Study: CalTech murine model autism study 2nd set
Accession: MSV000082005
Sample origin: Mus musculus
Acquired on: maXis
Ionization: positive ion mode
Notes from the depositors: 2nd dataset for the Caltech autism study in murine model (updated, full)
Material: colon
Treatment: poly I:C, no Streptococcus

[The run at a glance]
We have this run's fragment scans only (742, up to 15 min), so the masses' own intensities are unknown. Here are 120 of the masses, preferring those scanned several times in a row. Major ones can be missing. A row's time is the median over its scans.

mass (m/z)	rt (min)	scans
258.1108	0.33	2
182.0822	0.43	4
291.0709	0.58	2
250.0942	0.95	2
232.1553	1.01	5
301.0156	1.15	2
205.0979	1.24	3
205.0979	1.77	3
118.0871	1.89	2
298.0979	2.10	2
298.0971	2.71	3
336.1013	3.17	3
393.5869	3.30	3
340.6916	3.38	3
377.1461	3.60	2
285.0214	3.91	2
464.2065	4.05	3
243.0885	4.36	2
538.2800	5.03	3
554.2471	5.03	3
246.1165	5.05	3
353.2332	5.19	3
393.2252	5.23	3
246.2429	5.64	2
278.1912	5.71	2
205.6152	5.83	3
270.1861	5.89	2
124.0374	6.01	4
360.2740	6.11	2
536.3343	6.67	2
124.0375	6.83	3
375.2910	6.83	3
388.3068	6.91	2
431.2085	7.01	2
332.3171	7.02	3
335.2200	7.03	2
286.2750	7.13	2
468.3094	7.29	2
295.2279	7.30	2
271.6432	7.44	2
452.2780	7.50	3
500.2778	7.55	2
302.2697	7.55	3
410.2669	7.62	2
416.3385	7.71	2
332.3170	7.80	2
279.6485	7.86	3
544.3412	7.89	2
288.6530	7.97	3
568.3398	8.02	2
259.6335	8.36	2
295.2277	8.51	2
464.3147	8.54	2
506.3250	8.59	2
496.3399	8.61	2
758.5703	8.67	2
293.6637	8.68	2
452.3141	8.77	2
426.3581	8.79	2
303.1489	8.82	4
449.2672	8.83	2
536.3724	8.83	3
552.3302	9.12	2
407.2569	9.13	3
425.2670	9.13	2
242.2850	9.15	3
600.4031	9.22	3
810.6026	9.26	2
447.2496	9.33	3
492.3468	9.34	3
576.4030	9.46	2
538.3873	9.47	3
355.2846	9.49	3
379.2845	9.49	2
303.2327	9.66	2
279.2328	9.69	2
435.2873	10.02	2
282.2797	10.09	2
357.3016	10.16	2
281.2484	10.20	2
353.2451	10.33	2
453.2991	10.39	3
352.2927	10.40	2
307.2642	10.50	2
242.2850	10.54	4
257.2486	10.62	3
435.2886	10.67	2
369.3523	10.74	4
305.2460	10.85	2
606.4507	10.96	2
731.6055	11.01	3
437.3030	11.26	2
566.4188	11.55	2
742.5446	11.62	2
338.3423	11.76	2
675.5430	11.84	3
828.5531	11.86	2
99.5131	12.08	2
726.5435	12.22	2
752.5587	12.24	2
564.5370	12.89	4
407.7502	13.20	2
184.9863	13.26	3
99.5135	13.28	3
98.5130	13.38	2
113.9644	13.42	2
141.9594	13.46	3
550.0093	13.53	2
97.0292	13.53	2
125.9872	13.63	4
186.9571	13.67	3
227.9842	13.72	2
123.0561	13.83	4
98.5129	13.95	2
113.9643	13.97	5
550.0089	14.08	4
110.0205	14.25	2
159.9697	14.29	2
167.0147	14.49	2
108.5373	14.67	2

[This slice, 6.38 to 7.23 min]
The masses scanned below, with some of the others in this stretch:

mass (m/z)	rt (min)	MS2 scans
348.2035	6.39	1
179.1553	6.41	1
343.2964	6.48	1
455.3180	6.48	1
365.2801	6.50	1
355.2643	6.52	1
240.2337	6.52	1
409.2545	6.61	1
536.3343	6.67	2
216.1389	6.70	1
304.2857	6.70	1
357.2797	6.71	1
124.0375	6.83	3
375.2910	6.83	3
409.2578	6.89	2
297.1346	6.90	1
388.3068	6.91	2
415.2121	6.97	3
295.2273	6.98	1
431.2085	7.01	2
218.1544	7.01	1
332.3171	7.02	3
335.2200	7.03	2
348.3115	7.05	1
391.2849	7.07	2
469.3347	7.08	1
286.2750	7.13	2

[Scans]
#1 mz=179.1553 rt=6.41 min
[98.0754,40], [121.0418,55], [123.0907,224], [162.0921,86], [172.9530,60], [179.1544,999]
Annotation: Tentative composition C11H19N2+. This scan alone may not settle the call.

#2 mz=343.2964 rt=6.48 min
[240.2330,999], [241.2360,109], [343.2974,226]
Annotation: The ion is C19H39N2O3+.
Annotated peaks:
  343.2974 C19H39N2O3+ precursor
  240.2330 C15H30NO+ loss of C4H9NO2

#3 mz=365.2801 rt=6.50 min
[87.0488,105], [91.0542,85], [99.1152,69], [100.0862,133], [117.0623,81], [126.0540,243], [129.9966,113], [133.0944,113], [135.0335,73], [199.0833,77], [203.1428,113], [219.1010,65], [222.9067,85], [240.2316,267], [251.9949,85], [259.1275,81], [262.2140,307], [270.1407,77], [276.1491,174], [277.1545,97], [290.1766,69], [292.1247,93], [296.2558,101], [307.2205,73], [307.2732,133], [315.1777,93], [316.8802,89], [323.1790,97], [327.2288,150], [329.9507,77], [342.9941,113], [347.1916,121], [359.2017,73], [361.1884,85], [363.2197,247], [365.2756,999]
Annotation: By mass alone: 100.0862 C4H10N3+, 91.0542 C7H7+. Commonly read as 91.0542 (benzyl or tropylium), though other structures fit. No confident formula. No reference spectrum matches.

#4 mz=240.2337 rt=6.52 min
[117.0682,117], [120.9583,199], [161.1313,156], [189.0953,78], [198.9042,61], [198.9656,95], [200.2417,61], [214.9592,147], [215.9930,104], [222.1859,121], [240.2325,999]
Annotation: The ion is C15H30NO+. May be an in-source fragment.

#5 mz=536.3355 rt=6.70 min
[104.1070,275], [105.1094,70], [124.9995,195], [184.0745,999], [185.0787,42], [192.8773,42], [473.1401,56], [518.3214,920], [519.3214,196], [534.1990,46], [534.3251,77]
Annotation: Likely the lipid PC 18:1 (C26H50NO8P, [M+H]+). This scan alone may not settle the call.
Annotated peaks:
  184.0745 C5H15NO4P+
  124.9995 C2H6O4P+
  104.1070 C5H14NO+

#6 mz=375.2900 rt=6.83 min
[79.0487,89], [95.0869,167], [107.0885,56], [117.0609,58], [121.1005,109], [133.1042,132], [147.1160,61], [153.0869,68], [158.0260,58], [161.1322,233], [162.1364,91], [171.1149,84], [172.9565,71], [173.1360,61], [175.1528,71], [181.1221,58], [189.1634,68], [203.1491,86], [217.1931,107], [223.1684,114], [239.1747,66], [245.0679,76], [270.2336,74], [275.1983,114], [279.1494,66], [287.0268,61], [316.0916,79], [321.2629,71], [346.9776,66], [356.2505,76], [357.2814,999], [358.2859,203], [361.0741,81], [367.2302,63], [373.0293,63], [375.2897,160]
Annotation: The ion is C24H39O3+.
Annotated peaks:
  375.2897 C24H39O3+ precursor
  357.2814 C24H37O2+ loss of H2O
  223.1684 C14H23O2+ loss of C10H16O
  189.1634 C14H21+ loss of C10H18O3
  181.1221 C11H17O2+ loss of C13H22O
  161.1322 C12H17+
  121.1005 C9H13+
  95.0869 C7H11+

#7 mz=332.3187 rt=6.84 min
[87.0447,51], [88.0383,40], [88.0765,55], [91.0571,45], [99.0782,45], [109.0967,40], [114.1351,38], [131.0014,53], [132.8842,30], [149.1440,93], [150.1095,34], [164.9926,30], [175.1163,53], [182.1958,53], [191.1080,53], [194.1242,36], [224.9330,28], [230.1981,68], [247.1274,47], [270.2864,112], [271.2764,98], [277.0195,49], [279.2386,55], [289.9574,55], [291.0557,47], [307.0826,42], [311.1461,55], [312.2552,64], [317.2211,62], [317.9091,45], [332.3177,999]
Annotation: Tentative composition C19H42NO3+. This scan alone may not settle the call.

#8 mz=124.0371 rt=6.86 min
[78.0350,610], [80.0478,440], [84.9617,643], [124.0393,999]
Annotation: Tentative composition C4H7NNaO2+.

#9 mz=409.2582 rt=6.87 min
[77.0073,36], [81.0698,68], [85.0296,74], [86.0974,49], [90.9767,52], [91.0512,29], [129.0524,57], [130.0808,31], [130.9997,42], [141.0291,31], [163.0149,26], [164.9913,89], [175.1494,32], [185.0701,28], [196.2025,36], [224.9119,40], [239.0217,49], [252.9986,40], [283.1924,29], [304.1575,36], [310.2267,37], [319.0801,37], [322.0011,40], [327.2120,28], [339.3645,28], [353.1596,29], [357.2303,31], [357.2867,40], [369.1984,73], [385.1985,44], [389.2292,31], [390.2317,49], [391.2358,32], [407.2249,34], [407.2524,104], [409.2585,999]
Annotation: By mass alone: 141.0291 C5H5N2O3+, 86.0974 C5H12N+, 85.0296 C4H5O2+, 81.0698 C6H9+. Commonly read as 86.0974 (leucine or isoleucine immonium), though other structures fit. No confident formula. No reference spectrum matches.

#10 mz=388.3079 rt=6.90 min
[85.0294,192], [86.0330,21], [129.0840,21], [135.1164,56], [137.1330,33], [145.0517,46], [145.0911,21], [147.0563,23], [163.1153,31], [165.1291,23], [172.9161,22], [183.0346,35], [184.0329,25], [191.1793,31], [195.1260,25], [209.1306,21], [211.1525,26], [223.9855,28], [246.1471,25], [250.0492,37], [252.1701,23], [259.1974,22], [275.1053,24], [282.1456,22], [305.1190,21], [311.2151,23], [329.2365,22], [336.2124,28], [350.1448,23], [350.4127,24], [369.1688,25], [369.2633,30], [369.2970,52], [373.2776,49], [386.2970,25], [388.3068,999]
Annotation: Tentative composition C21H42NO5+. This scan alone may not settle the call.

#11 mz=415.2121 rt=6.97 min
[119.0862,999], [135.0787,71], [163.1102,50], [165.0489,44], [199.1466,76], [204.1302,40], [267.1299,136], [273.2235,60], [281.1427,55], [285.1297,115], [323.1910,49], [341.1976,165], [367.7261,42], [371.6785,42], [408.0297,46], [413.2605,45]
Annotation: Tentative composition C22H32NaO6+.
Annotated peaks:
  341.1976 C18H29O6+ loss of C4H3Na
  273.2235 C19H29O+ loss of C3H3NaO5
  163.1102 C9H16NaO+
  135.0787 C7H12NaO+
  119.0862 C9H11+

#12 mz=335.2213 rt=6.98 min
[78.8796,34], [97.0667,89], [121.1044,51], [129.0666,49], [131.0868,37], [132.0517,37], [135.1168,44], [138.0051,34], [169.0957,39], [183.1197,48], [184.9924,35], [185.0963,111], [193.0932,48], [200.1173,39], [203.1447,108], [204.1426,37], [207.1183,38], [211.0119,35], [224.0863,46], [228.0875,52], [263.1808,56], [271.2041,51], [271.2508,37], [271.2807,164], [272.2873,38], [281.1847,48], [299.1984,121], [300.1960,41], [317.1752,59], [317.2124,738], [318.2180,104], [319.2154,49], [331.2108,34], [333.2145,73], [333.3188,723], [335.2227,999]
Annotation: C20H31O4+; most likely C20H30O4 as [M+H]+. No structure assigned.

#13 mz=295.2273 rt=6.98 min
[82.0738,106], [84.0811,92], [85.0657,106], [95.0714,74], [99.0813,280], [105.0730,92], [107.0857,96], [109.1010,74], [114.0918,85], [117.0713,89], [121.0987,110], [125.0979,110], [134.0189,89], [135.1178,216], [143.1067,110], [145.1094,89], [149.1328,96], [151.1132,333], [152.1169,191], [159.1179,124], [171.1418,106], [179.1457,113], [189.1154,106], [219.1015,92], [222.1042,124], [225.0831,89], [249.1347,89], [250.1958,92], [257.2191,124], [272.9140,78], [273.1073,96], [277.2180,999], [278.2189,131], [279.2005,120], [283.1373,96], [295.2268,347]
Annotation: The ion is C18H31O3+.
Annotated peaks:
  295.2268 C18H31O3+ precursor
  277.2180 C18H29O2+ loss of H2O
  159.1179 C12H15+
  151.1132 C10H15O+ loss of C8H16O2
  149.1328 C11H17+ loss of C7H14O3
  143.1067 C8H15O2+ loss of C10H16O
  135.1178 C10H15+ loss of C8H16O3
  117.0713 C9H9+
  109.1010 C8H13+ loss of C10H18O3
  107.0857 C8H11+ loss of C10H20O3
  99.0813 C6H11O+ loss of C12H20O2
  85.0657 C5H9O+

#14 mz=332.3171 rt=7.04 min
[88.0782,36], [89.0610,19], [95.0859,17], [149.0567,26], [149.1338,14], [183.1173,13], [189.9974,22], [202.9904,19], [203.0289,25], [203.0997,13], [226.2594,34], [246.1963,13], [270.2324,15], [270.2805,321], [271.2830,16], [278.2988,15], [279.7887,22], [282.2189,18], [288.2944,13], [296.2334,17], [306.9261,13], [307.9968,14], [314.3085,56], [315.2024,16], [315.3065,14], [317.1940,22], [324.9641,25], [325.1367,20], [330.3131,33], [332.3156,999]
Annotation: Tentative composition C19H42NO3+.
Annotated peaks:
  332.3156 C19H42NO3+ precursor
  314.3085 C19H40NO2+ loss of H2O
  270.2805 C17H36NO+ loss of C2H6O2
  149.1338 C11H17+
  95.0859 C7H11+

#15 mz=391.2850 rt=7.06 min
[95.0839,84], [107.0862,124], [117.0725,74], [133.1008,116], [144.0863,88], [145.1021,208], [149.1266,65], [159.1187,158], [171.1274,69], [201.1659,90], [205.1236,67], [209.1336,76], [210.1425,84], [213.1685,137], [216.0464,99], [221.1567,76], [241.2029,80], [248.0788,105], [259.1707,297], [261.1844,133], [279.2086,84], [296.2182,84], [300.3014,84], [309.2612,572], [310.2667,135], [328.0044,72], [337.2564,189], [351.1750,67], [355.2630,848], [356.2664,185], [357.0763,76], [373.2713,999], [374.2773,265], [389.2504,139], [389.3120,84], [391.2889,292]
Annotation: The ion is C24H39O4+. This scan alone may not settle the call.

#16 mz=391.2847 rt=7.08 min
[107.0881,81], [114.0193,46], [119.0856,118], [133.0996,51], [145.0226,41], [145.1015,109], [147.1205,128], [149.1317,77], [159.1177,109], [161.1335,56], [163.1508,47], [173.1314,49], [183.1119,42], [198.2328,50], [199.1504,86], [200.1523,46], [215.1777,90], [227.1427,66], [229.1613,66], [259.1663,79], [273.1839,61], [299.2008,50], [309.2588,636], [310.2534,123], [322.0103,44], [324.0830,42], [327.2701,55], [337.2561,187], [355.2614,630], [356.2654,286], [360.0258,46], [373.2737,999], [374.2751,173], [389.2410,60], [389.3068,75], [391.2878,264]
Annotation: The ion is C24H39O4+. This scan alone may not settle the call.
Annotated peaks:
  391.2878 C24H39O4+ precursor
  373.2737 C24H37O3+ loss of H2O
  337.2561 C24H33O+ loss of 3 H2O
  327.2701 C23H35O+ loss of CH2O2 + H2O
  309.2588 C23H33+
  273.1839 C18H25O2+ loss of C6H14O2
  161.1335 C12H17+
  159.1177 C12H15+
  145.1015 C11H13+
  119.0856 C9H11+
Chance of each structure for C24H38O4 [M+H]+:
  12-Ketolithocholic acid, CC(CCC(=O)O)C1CCC2C3CCC4CC(O)CCC4(C)C3CC(=O)C12C (10%)
  3a,7k-chenodeoxy-cholic-acid, CC(CCC(=O)O)C1CCC2C3C(=O)CC4CC(O)CCC4(C)C3CCC12C (6%)
  3beta-Hydroxy-11-oxo-5beta-cholan-24-oic Acid, CC(CCC(=O)O)C1CCC2C3CCC4CC(O)CCC4(C)C3C(=O)CC12C (6%)
  not listed (78%)

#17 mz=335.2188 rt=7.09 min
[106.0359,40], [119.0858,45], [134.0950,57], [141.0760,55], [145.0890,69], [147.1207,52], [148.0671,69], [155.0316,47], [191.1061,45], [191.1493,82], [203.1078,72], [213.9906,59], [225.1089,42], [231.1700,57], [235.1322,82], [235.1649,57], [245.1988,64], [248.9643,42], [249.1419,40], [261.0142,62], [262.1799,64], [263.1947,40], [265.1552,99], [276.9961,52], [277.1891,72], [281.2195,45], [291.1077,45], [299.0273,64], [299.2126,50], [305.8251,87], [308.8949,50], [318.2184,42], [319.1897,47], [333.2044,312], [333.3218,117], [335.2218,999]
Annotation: Tentative composition C18H32NaO4+. This ion alone may not settle the call.

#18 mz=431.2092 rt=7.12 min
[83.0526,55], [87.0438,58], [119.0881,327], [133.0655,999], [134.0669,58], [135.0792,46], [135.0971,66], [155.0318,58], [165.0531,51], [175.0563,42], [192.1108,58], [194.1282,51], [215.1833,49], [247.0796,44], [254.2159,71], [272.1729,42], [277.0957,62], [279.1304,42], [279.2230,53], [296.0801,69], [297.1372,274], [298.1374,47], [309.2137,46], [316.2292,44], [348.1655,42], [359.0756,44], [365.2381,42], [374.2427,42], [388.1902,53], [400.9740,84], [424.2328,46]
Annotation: Tentative composition C24H31O7+. This scan alone may not settle the call.
Annotated peaks:
  133.0655 C9H9O+
  87.0438 C4H7O2+

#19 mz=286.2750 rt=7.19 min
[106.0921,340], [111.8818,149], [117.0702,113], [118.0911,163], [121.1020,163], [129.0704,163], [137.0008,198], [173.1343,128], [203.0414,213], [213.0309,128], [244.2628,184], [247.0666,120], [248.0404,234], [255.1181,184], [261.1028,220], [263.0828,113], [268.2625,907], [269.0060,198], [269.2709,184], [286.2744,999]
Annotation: Tentative composition C17H36NO2+.

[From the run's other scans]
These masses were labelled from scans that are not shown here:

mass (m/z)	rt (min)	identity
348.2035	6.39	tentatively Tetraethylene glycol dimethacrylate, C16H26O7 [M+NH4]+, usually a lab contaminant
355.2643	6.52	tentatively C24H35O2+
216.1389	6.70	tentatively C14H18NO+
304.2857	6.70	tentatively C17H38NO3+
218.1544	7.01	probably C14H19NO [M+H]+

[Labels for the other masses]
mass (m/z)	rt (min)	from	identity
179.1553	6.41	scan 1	tentatively C11H19N2+
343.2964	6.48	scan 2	C19H39N2O3+
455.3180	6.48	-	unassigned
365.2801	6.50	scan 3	unassigned
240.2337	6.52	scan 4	probably C15H30NO+
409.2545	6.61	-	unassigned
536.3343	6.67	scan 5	likely PC 18:1, C26H50NO8P [M+H]+
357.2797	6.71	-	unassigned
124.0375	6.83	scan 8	tentatively C4H7NNaO2+
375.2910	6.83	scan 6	C24H39O3+
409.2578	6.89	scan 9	unassigned
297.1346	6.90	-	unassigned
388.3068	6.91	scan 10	tentatively C21H42NO5+
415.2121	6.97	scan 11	tentatively C22H32NaO6+
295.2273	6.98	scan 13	C18H31O3+
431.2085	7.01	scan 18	tentatively C24H31O7+
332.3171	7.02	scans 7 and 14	tentatively C19H42NO3+
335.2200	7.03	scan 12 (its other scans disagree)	probably C20H30O4 [M+H]+
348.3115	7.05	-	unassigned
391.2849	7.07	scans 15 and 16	probably C24H39O4+
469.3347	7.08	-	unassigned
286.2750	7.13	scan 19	tentatively C17H36NO2+